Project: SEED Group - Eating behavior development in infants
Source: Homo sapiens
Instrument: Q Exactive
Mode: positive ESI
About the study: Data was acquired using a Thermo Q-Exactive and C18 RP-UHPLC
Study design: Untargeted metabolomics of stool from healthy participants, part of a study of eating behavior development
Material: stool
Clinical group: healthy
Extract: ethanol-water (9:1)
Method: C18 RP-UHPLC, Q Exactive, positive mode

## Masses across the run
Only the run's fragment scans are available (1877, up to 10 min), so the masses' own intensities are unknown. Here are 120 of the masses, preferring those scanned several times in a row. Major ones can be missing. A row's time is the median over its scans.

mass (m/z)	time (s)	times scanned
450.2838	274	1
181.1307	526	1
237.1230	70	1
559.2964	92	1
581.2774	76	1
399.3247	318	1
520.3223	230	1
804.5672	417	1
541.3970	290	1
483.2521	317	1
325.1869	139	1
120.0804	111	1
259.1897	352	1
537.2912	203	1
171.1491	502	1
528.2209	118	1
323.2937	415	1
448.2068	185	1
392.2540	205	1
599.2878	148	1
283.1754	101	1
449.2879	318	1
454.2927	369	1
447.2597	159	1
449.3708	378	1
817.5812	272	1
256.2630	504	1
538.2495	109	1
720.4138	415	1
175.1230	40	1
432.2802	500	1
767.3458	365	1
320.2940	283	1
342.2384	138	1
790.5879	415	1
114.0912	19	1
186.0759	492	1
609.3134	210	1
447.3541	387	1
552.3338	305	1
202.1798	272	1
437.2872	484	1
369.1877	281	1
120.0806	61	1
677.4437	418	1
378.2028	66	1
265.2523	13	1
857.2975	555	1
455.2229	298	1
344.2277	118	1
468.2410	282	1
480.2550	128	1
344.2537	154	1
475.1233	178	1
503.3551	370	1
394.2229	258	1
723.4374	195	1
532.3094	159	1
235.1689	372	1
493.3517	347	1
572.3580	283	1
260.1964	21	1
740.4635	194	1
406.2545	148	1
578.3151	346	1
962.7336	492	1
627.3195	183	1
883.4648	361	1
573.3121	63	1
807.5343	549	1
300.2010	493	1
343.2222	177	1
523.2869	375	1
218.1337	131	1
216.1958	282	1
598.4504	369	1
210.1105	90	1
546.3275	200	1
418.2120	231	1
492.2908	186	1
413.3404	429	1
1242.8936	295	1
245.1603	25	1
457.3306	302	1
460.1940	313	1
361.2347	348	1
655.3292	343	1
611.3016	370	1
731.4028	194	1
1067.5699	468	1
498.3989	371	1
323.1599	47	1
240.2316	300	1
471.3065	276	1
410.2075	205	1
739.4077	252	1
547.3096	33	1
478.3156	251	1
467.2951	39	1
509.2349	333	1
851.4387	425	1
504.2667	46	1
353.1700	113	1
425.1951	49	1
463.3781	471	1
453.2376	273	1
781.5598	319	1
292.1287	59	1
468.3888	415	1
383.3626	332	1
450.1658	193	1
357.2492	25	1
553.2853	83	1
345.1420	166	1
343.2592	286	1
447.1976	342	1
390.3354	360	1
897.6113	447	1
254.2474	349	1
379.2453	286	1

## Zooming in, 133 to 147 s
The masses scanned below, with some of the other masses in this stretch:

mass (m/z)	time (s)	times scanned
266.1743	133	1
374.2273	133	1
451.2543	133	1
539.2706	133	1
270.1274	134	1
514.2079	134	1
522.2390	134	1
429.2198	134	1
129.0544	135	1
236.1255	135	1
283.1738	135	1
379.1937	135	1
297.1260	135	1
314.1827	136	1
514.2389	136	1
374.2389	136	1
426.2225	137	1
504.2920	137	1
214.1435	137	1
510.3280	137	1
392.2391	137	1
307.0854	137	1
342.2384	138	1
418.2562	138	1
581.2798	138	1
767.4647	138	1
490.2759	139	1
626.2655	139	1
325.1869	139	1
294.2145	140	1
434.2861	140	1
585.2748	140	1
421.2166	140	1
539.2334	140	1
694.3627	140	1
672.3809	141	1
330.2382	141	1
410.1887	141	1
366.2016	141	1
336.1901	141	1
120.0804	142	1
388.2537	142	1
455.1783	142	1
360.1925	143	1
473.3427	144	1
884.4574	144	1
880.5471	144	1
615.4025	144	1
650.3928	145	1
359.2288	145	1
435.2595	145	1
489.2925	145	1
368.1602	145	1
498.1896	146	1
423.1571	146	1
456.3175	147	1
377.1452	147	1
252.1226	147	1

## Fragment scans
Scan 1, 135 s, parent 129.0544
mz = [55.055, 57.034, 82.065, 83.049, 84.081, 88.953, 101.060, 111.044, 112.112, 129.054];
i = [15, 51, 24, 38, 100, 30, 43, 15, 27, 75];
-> Losses from the precursor: H2O to 111.044, CO to 101.060, CH2O2 to 83.049, C2H2O3 to 55.055. Low-mass fragments fit 111.044 C6H7O2+, 101.060 C5H9O2+, 83.049 C5H7O+, 57.034 C3H5O+, 55.055 C4H7+. Formula: undetermined. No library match.

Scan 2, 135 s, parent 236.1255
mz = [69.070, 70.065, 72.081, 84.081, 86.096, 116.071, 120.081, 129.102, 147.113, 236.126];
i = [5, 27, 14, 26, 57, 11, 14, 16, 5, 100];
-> Ion formula probably C11H19NNaO3+. Another ion of the same compound would help confirm this. Estimated probability 0.90.
Fragment ions: 236.126 C11H19NNaO3+ (precursor) | 120.081 C8H10N+ | 116.071 C5H10NO2+ | 86.096 C5H12N+ | 84.081 C5H10N+ | 72.081 C4H10N+ | 70.065 C4H8N+ | 69.070 C5H9+

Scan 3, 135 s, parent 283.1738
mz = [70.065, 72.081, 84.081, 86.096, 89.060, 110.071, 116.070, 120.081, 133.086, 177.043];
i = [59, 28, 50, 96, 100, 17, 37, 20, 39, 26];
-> Low-mass fragments fit 133.086 C6H13O3+, 116.070 C5H10NO2+, 89.060 C4H9O2+, 86.096 C5H12N+, 84.081 C5H10N+, 72.081 C4H10N+, 70.065 C4H8N+. Commonly read as 133.086 (polyethylene glycol unit), 89.060 (polyethylene glycol unit), 86.096 (leucine or isoleucine immonium), though other structures fit. Formula: undetermined. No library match.

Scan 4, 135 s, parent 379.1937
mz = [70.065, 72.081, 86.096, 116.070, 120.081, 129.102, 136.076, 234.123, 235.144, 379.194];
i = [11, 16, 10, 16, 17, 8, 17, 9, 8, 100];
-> Low-mass fragments fit 136.076 C8H10NO+, 129.102 C6H13N2O+, 120.081 C8H10N+, 116.070 C5H10NO2+, 86.096 C5H12N+, 72.081 C4H10N+, 70.065 C4H8N+. Commonly read as 136.076 (tyrosine immonium), 120.081 (phenylalanine immonium), 86.096 (leucine or isoleucine immonium), though other structures fit. Formula: undetermined. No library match.

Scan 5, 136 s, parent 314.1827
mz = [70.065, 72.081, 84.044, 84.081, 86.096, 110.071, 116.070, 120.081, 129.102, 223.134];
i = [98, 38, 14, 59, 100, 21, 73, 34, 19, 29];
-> Low-mass fragments fit 129.102 C6H13N2O+, 120.081 C8H10N+, 116.070 C5H10NO2+, 110.071 C5H8N3+, 86.096 C5H12N+, 84.081 C5H10N+, 84.044 C4H6NO+, 72.081 C4H10N+, 70.065 C4H8N+. Commonly read as 120.081 (phenylalanine immonium), 110.071 (histidine immonium), 86.096 (leucine or isoleucine immonium), though other structures fit. Formula: undetermined. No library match.

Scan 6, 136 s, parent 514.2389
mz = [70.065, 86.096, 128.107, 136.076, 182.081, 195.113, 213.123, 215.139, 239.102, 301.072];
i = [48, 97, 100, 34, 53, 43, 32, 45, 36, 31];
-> C23H36N3O10+; most likely C23H35N3O10 as [M+H]+. No structure assigned. Estimated probability 0.79.
Fragment ions: 239.102 C11H15N2O4+ | 215.139 C10H19N2O3+ | 213.123 C10H17N2O3+ | 195.113 C10H15N2O2+ | 182.081 C9H12NO3+ | 136.076 C8H10NO+ | 128.107 C7H14NO+ | 86.096 C5H12N+ | 70.065 C4H8N+

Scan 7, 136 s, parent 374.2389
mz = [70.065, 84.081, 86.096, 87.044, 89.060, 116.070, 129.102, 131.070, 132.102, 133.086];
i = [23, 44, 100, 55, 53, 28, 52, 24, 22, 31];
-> Ion formula probably C15H36NO9+. A better scan would help confirm this. Estimated probability 0.85.
Fragment ions: 133.086 C6H13O3+ | 131.070 C6H11O3+ | 89.060 C4H9O2+ | 87.044 C4H7O2+

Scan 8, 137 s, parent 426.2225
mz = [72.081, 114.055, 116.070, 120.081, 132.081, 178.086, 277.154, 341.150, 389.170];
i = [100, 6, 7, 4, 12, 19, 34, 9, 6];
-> Low-mass fragments fit 132.081 C9H10N+, 116.070 C5H10NO2+, 114.055 C5H8NO2+, 72.081 C4H10N+. Ranked ion formulas (unconfirmed): C20H32N3O7+, score 0.23. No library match.

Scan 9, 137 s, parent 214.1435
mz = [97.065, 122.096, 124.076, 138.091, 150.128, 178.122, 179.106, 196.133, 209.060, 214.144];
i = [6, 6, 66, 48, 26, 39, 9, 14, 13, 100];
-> Composition C11H20NO3+; not identified further. Estimated probability 1.00.
Fragment ions: 214.144 C11H20NO3+ (precursor) | 196.133 C11H18NO2+ | 179.106 C11H15O2+ | 178.122 C11H16NO+ | 150.128 C10H16N+ | 138.091 C8H12NO+ | 124.076 C7H10NO+ | 122.096 C8H12N+ | 97.065 C6H9O+

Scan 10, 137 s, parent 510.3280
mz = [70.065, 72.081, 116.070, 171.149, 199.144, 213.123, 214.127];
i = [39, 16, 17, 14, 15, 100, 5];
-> Likely CC(C)C(N)C(=O)NC(C(=O)NC(C(=O)N1CCCC1C(=O)N1CCCC1C(=O)O)C(C)C)C(C)C or a close isomer (C25H43N5O6, [M+H]+). Estimated probability 0.79.
Fragment ions: 213.123 C10H17N2O3+ | 199.144 C10H19N2O2+ | 171.149 C9H19N2O+ | 116.070 C5H10NO2+ | 72.081 C4H10N+ | 70.065 C4H8N+

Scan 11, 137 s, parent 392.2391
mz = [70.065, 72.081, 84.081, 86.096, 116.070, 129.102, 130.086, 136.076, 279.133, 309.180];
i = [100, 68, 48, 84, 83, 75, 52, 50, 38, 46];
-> Ion formula probably C17H34N3O7+. Another ion of the same compound would help confirm this. Estimated probability 0.74.
Fragment ions: 309.180 C16H25N2O4+ | 279.133 C14H19N2O4+ | 136.076 C8H10NO+ | 130.086 C6H12NO2+ | 129.102 C6H13N2O+ | 116.070 C5H10NO2+ | 86.096 C5H12N+ | 84.081 C5H10N+ | 72.081 C4H10N+ | 70.065 C4H8N+

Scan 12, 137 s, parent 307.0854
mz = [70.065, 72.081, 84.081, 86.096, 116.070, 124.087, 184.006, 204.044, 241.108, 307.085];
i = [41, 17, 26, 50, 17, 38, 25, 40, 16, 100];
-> Composition C13H15N4O3S+; not identified further. Estimated probability 0.93. Likely class: Benzene and substituted derivatives.
Fragment ions: 307.085 C13H15N4O3S+ (precursor) | 241.108 C13H13N4O+ | 204.044 C6H10N3O3S+ | 184.006 C7H6NO3S+ | 124.087 C6H10N3+ | 116.070 C5H10NO2+ | 84.081 C5H10N+ | 72.081 C4H10N+ | 70.065 C4H8N+

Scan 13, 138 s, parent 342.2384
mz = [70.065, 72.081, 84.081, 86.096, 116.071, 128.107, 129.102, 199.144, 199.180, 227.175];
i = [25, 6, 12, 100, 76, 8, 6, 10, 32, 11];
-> Tentatively Ile-Ile-Pro, CCC(C)C(N)C(=O)NC(C(=O)N1CCCC1C(=O)O)C(C)CC or a related isomer (C17H31N3O4, [M+H]+). Estimated probability 0.52. Likely class: Carboxylic acids and derivatives.
Fragment ions: 227.175 C12H23N2O2+ | 199.180 C11H23N2O+ | 199.144 C10H19N2O2+ | 129.102 C6H13N2O+ | 128.107 C7H14NO+ | 116.071 C5H10NO2+ | 86.096 C5H12N+ | 84.081 C5H10N+ | 72.081 C4H10N+ | 70.065 C4H8N+
Possible structures for C17H31N3O4 [M+H]+ (probability): Ile-Ile-Pro, CCC(C)C(N)C(=O)NC(C(=O)N1CCCC1C(=O)O)C(C)CC (0.25) | Ile-Leu-Pro, CCC(C)C(N)C(=O)NC(CC(C)C)C(=O)N1CCCC1C(=O)O (0.08) | Leu-Ile-Pro, CCC(C)C(NC(=O)C(N)CC(C)C)C(=O)N1CCCC1C(=O)O (0.05) | Leu-Leu-Pro, CC(C)CC(N)C(=O)NC(CC(C)C)C(=O)N1CCCC1C(=O)O (0.05) | something else (0.57)

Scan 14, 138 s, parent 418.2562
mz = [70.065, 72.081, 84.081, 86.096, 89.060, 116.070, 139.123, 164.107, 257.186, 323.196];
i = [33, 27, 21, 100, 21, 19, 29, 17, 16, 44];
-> Low-mass fragments fit 164.107 C10H14NO+, 139.123 C8H15N2+, 116.070 C5H10NO2+, 89.060 C4H9O2+, 86.096 C5H12N+, 84.081 C5H10N+, 72.081 C4H10N+, 70.065 C4H8N+. Commonly read as 89.060 (polyethylene glycol unit), 86.096 (leucine or isoleucine immonium), 84.081 (lysine or pipecolate immonium), though other structures fit. Formula: undetermined. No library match.

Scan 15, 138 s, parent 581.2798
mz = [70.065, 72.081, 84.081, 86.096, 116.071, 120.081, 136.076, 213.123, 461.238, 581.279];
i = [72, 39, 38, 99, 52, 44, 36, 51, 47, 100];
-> Ion formula probably C25H42N4NaO10+. A better scan would help confirm this. Estimated probability 0.71.
Fragment ions: 581.279 C25H42N4NaO10+ (precursor) | 213.123 C10H17N2O3+ | 136.076 C8H10NO+ | 120.081 C8H10N+ | 116.071 C5H10NO2+ | 86.096 C5H12N+ | 84.081 C5H10N+ | 72.081 C4H10N+ | 70.065 C4H8N+

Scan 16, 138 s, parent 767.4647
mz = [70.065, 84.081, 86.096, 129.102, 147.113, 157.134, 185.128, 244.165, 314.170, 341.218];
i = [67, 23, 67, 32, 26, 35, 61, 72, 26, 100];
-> Low-mass fragments fit 157.134 C8H17N2O+, 147.113 C6H15N2O2+, 129.102 C6H13N2O+, 86.096 C5H12N+, 84.081 C5H10N+, 70.065 C4H8N+. Commonly read as 86.096 (leucine or isoleucine immonium), 84.081 (lysine or pipecolate immonium), 70.065 (proline immonium), though other structures fit. Formula: undetermined. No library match.

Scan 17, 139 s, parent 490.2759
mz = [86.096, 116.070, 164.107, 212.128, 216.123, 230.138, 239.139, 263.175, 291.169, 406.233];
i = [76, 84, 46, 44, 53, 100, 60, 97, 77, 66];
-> C22H40N3O9+; most likely C22H39N3O9 as [M+H]+. No structure assigned. Estimated probability 0.89.
Fragment ions: 406.233 C21H32N3O5+ | 263.175 C15H23N2O2+ | 239.139 C12H19N2O3+ | 230.138 C11H20NO4+ | 216.123 C10H18NO4+ | 212.128 C11H18NO3+ | 164.107 C10H14NO+ | 116.070 C5H10NO2+ | 86.096 C5H12N+

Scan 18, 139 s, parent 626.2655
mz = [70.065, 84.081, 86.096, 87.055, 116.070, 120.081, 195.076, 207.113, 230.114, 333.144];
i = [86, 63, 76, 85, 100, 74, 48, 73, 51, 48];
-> Low-mass fragments fit 120.081 C8H10N+, 116.070 C5H10NO2+, 87.055 C3H7N2O+, 86.096 C5H12N+, 84.081 C5H10N+, 70.065 C4H8N+. Commonly read as 120.081 (phenylalanine immonium), 86.096 (leucine or isoleucine immonium), 84.081 (lysine or pipecolate immonium), though other structures fit. Formula: undetermined. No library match.

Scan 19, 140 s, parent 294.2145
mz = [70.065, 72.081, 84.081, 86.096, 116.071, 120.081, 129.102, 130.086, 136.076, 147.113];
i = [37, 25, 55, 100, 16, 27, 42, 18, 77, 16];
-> Low-mass fragments fit 147.113 C6H15N2O2+, 130.086 C6H12NO2+, 129.102 C6H13N2O+, 116.071 C5H10NO2+, 86.096 C5H12N+, 84.081 C5H10N+, 72.081 C4H10N+, 70.065 C4H8N+. Commonly read as 86.096 (leucine or isoleucine immonium), 84.081 (lysine or pipecolate immonium), 70.065 (proline immonium), though other structures fit. Formula: undetermined. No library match.

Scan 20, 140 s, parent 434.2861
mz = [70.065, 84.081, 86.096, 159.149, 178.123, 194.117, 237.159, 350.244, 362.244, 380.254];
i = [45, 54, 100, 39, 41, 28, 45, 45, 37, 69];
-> Losses from the precursor: 3 H2O to 380.254. Low-mass fragments fit 159.149 C8H19N2O+, 86.096 C5H12N+, 84.081 C5H10N+, 70.065 C4H8N+. Commonly read as 86.096 (leucine or isoleucine immonium), 84.081 (lysine or pipecolate immonium), 70.065 (proline immonium), though other structures fit. Formula: undetermined. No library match.

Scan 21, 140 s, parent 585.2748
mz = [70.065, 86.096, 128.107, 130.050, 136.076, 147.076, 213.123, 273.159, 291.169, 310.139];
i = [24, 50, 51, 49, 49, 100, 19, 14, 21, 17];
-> Ranked ion formulas (unconfirmed): C26H41N4O11+, score 0.73. Top candidate: [M+H]+ of C26H40N4O11. If C26H41N4O11+: fragment formulas: 310.139 C14H20N3O5+, 291.169 C16H23N2O3+, 273.159 C16H21N2O2+, 213.123 C10H17N2O3+, 147.076 C5H11N2O3+, 136.076 C8H10NO+, 130.050 C5H8NO3+, 128.107 C7H14NO+, 86.096 C5H12N+, 70.065 C4H8N+. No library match.

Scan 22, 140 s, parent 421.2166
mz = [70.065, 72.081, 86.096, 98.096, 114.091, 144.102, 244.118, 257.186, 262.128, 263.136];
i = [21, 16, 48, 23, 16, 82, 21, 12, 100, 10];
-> C18H33N2O9+; most likely C18H32N2O9 as [M+H]+. No structure assigned. Estimated probability 0.75. Likely class: Carboxylic acids and derivatives. A better scan would help confirm this.
Fragment ions: 262.128 C11H20NO6+ | 257.186 C13H25N2O3+ | 244.118 C11H18NO5+ | 144.102 C7H14NO2+ | 114.091 C6H12NO+ | 98.096 C6H12N+ | 86.096 C5H12N+ | 72.081 C4H10N+ | 70.065 C4H8N+

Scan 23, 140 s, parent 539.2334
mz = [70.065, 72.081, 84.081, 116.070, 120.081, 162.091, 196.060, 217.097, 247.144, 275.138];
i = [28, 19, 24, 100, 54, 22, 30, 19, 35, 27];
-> Low-mass fragments fit 120.081 C8H10N+, 116.070 C5H10NO2+, 84.081 C5H10N+, 72.081 C4H10N+, 70.065 C4H8N+. Commonly read as 120.081 (phenylalanine immonium), 84.081 (lysine or pipecolate immonium), 70.065 (proline immonium), though other structures fit. Ranked ion formulas (unconfirmed): C24H35N4O10+, score 0.08. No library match.

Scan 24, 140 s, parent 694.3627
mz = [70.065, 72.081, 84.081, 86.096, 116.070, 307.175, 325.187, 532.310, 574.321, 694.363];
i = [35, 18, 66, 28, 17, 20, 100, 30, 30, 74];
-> C31H53N5NaO11+; most likely C31H53N5O11 as [M+Na]+. No structure assigned. Estimated probability 0.76.
Fragment ions: 694.363 C31H53N5NaO11+ (precursor) | 532.310 C25H43N5NaO6+ | 116.070 C5H10NO2+ | 86.096 C5H12N+ | 84.081 C5H10N+ | 72.081 C4H10N+ | 70.065 C4H8N+

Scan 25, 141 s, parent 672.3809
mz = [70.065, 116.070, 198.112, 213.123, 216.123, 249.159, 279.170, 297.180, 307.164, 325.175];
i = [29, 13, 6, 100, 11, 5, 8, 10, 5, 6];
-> Elutes with scan 24, and together they fit one molecule, C31H53N5O11, as [M+Na]+ there and [M+H]+ here. So this ion is probably C31H54N5O11+.
Fragment ions: 325.175 C16H25N2O5+ | 307.164 C16H23N2O4+ | 297.180 C15H25N2O4+ | 279.170 C15H23N2O3+ | 249.159 C14H21N2O2+ | 216.123 C10H18NO4+ | 213.123 C10H17N2O3+ | 198.112 C10H16NO3+ | 116.070 C5H10NO2+ | 70.065 C4H8N+

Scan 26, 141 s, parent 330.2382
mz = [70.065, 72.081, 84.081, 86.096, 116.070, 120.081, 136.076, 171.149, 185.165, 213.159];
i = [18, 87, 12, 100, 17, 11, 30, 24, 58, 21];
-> C16H32N3O4+; most likely C16H31N3O4 as [M+H]+. No structure assigned. Estimated probability 0.97.
Fragment ions: 213.159 C11H21N2O2+ | 185.165 C10H21N2O+ | 171.149 C9H19N2O+ | 136.076 C8H10NO+ | 120.081 C8H10N+ | 116.070 C5H10NO2+ | 86.096 C5H12N+ | 84.081 C5H10N+ | 72.081 C4H10N+ | 70.065 C4H8N+
Possible structures for C16H31N3O4 [M+H]+ (probability): Leu-Val-Val, CC(C)CC(N)C(=O)NC(C(=O)NC(C(=O)O)C(C)C)C(C)C (0.11) | Ile-Val-Val, CCC(C)C(N)C(=O)NC(C(=O)NC(C(=O)O)C(C)C)C(C)C (0.05) | Val-Ile-Val, CCC(C)C(NC(=O)C(N)C(C)C)C(=O)NC(C(=O)O)C(C)C (0.05) | Val-Leu-Val, CC(C)CC(NC(=O)C(N)C(C)C)C(=O)NC(C(=O)O)C(C)C (0.03) | something else (0.76)

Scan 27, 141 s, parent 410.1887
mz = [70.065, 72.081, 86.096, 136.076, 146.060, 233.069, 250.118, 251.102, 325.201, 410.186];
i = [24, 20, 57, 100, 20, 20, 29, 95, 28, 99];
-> Low-mass fragments fit 136.076 C8H10NO+, 86.096 C5H12N+, 72.081 C4H10N+, 70.065 C4H8N+. Commonly read as 136.076 (tyrosine immonium), 86.096 (leucine or isoleucine immonium), 70.065 (proline immonium), though other structures fit. Formula: undetermined. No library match.

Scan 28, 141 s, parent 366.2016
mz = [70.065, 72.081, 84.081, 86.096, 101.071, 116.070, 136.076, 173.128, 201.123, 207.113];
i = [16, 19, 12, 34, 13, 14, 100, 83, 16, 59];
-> Tentatively Thr-Val-Phe, CC(C)C(NC(=O)C(N)C(C)O)C(=O)NC(Cc1ccccc1)C(=O)O or a related isomer (C18H27N3O5, [M+H]+). Estimated probability 0.58. Likely class: Polypeptides.
Fragment ions: 207.113 C11H15N2O2+ | 201.123 C9H17N2O3+ | 173.128 C8H17N2O2+ | 136.076 C8H10NO+ | 116.070 C5H10NO2+ | 101.071 C4H9N2O+ | 86.096 C5H12N+ | 84.081 C5H10N+ | 72.081 C4H10N+ | 70.065 C4H8N+

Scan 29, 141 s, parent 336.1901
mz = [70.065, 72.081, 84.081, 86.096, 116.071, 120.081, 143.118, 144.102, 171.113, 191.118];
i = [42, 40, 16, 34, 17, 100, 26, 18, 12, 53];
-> Tentatively Ala-Phe-Val, CC(N)C(=O)NC(Cc1ccccc1)C(=O)NC(C(=O)O)C(C)C or a related isomer (C17H25N3O4, [M+H]+). Estimated probability 0.52.
Fragment ions: 191.118 C11H15N2O+ | 171.113 C8H15N2O2+ | 144.102 C7H14NO2+ | 143.118 C7H15N2O+ | 120.081 C8H10N+ | 116.071 C5H10NO2+ | 86.096 C5H12N+ | 84.081 C5H10N+ | 72.081 C4H10N+ | 70.065 C4H8N+

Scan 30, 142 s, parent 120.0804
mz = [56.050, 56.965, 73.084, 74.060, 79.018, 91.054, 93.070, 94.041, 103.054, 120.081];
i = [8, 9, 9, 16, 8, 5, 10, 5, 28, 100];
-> Composition C8H10N+; not identified further.

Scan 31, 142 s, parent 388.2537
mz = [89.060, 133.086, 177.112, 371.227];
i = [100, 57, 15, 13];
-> [M+NH4]+ of C16H34O9: Octaethylene glycol, OCCOCCOCCOCCOCCOCCOCCOCCO. Estimated probability 0.91. Likely class: Organooxygen compounds.
Fragment ions: 371.227 C16H35O9+ | 177.112 C8H17O4+ (*CCOCCOCCOCCO) | 133.086 C6H13O3+ (*CCOCCOCCO) | 89.060 C4H9O2+ (*CCOCCO)
Possible structures for C16H34O9 [M+NH4]+ (probability): Octaethylene glycol, OCCOCCOCCOCCOCCOCCOCCOCCO (0.91) | something else (0.09)

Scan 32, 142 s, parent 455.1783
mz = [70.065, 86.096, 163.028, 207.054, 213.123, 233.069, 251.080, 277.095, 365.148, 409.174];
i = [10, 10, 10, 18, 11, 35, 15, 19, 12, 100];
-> Reads as metal adduct ion. Estimated probability 0.56.

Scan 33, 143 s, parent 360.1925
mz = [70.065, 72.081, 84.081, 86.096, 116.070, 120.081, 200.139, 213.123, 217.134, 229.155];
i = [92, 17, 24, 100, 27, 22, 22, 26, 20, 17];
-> Tentatively Phe-Pro-Pro, NC(Cc1ccccc1)C(=O)N1CCCC1C(=O)N1CCCC1C(=O)O or a related isomer (C19H25N3O4, [M+H]+). Estimated probability 0.69.
Fragment ions: 229.155 C11H21N2O3+ | 217.134 C13H17N2O+ | 213.123 C10H17N2O3+ | 200.139 C9H18N3O2+ | 120.081 C8H10N+ | 116.070 C5H10NO2+ | 86.096 C5H12N+ | 84.081 C5H10N+ | 72.081 C4H10N+ | 70.065 C4H8N+

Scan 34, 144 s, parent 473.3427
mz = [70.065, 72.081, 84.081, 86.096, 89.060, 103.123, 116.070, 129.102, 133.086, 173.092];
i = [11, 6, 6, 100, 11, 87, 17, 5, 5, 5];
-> Ion formula probably C22H45N6O5+. Another ion of the same compound would help confirm this. Estimated probability 0.61.
Fragment ions: 173.092 C7H13N2O3+ | 129.102 C6H13N2O+ | 116.070 C5H10NO2+ | 103.123 C5H15N2+ | 86.096 C5H12N+ | 84.081 C5H10N+ | 72.081 C4H10N+ | 70.065 C4H8N+

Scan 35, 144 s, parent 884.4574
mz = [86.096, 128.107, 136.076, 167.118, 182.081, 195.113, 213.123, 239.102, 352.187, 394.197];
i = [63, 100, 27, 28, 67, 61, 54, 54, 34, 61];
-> Low-mass fragments fit 167.118 C9H15N2O+, 136.076 C8H10NO+, 128.107 C7H14NO+, 86.096 C5H12N+. Commonly read as 136.076 (tyrosine immonium), 86.096 (leucine or isoleucine immonium), though other structures fit. Formula: undetermined. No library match.

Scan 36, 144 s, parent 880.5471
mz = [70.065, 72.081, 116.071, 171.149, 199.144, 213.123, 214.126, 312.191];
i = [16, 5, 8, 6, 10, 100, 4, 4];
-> Low-mass fragments fit 116.071 C5H10NO2+, 70.065 C4H8N+. Commonly read as 70.065 (proline immonium), though other structures fit. Formula: undetermined. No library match.

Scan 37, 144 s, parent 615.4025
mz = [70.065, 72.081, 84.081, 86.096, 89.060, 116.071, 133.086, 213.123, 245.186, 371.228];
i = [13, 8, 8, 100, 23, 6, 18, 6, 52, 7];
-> Low-mass fragments fit 133.086 C6H13O3+, 116.071 C5H10NO2+, 89.060 C4H9O2+, 86.096 C5H12N+, 84.081 C5H10N+, 72.081 C4H10N+, 70.065 C4H8N+. Commonly read as 133.086 (polyethylene glycol unit), 89.060 (polyethylene glycol unit), 86.096 (leucine or isoleucine immonium), though other structures fit. Ranked ion formulas (unconfirmed): C32H59N2O7S+, score 0.35. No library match.

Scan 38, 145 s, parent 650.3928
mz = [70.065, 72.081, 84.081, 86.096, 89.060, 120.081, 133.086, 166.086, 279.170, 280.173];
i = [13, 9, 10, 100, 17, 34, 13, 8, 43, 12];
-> Low-mass fragments fit 133.086 C6H13O3+, 120.081 C8H10N+, 89.060 C4H9O2+, 86.096 C5H12N+, 84.081 C5H10N+, 72.081 C4H10N+, 70.065 C4H8N+. Commonly read as 120.081 (phenylalanine immonium), 89.060 (polyethylene glycol unit), 86.096 (leucine or isoleucine immonium), though other structures fit. Formula: undetermined. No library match.

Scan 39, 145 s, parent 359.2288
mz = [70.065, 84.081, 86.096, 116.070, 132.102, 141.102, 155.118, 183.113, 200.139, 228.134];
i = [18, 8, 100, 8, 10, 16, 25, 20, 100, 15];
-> Tentatively Asn-Leu-Ile, CCC(C)C(NC(=O)C(CC(C)C)NC(=O)C(N)CC(N)=O)C(=O)O or a related isomer (C16H30N4O5, [M+H]+). Estimated probability 0.52.
Fragment ions: 228.134 C10H18N3O3+ | 200.139 C9H18N3O2+ | 183.113 C9H15N2O2+ | 155.118 C8H15N2O+ | 141.102 C7H13N2O+ | 132.102 C6H14NO2+ | 116.070 C5H10NO2+ | 86.096 C5H12N+ | 84.081 C5H10N+ | 70.065 C4H8N+

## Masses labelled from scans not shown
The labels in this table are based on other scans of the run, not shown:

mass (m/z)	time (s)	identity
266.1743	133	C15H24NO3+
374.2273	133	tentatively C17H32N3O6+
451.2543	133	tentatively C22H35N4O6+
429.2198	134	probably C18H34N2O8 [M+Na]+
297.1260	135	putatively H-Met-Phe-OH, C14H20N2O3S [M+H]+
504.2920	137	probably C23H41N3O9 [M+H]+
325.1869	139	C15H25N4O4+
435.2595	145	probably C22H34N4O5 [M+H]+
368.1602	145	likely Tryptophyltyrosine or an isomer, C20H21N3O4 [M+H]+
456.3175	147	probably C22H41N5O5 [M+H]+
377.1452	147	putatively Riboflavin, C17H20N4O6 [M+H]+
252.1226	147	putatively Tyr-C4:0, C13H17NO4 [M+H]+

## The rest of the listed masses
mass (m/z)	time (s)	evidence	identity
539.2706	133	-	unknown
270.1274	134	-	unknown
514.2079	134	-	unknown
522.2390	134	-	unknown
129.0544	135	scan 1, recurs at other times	unknown (perhaps background, or a peak's tail)
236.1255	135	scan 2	tentatively C11H19NNaO3+
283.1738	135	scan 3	unknown
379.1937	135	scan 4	unknown
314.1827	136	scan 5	unknown
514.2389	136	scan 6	probably C23H35N3O10 [M+H]+
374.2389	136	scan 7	tentatively C15H36NO9+
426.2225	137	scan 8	unknown
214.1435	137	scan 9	C11H20NO3+
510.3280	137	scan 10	likely CC(C)C(N)C(=O)NC(C(=O)NC(C(=O)N1CCCC1C(=O)N1CCCC1C(=O)O)C(C)C)C(C)C or an isomer, C25H43N5O6 [M+H]+
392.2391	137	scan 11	tentatively C17H34N3O7+
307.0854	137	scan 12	C13H15N4O3S+
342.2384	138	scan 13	tentatively Ile-Ile-Pro or an isomer, C17H31N3O4 [M+H]+
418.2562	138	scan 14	unknown
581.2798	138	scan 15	tentatively C25H42N4NaO10+
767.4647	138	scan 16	unknown
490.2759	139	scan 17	probably C22H39N3O9 [M+H]+
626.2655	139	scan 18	unknown
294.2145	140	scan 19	unknown
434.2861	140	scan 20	unknown
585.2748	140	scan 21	unknown
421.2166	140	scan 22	probably C18H32N2O9 [M+H]+
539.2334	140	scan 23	unknown
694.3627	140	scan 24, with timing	probably [M+Na]+ of the molecule that gives 672.3809 (C31H53N5O11)
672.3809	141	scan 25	probably C31H53N5O11 [M+H]+
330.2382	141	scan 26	probably C16H31N3O4 [M+H]+
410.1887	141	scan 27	unknown
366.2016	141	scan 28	tentatively Thr-Val-Phe or an isomer, C18H27N3O5 [M+H]+
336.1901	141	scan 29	tentatively Ala-Phe-Val or an isomer, C17H25N3O4 [M+H]+
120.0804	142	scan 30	probably C8H10N+
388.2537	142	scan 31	Octaethylene glycol, C16H34O9 [M+NH4]+, usually a lab contaminant
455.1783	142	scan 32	probably a metal adduct ion
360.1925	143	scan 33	tentatively Phe-Pro-Pro or an isomer, C19H25N3O4 [M+H]+
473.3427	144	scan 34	tentatively C22H45N6O5+
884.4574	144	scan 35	unknown
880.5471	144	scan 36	unknown
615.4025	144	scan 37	unknown
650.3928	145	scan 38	unknown
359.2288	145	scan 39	tentatively Asn-Leu-Ile or an isomer, C16H30N4O5 [M+H]+
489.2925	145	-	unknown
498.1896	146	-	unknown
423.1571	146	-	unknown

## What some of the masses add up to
- At 141 s, 2 masses probably come from one molecule, C31H53N5O11: 672.3809 [M+H]+ and 694.3627 [M+Na]+.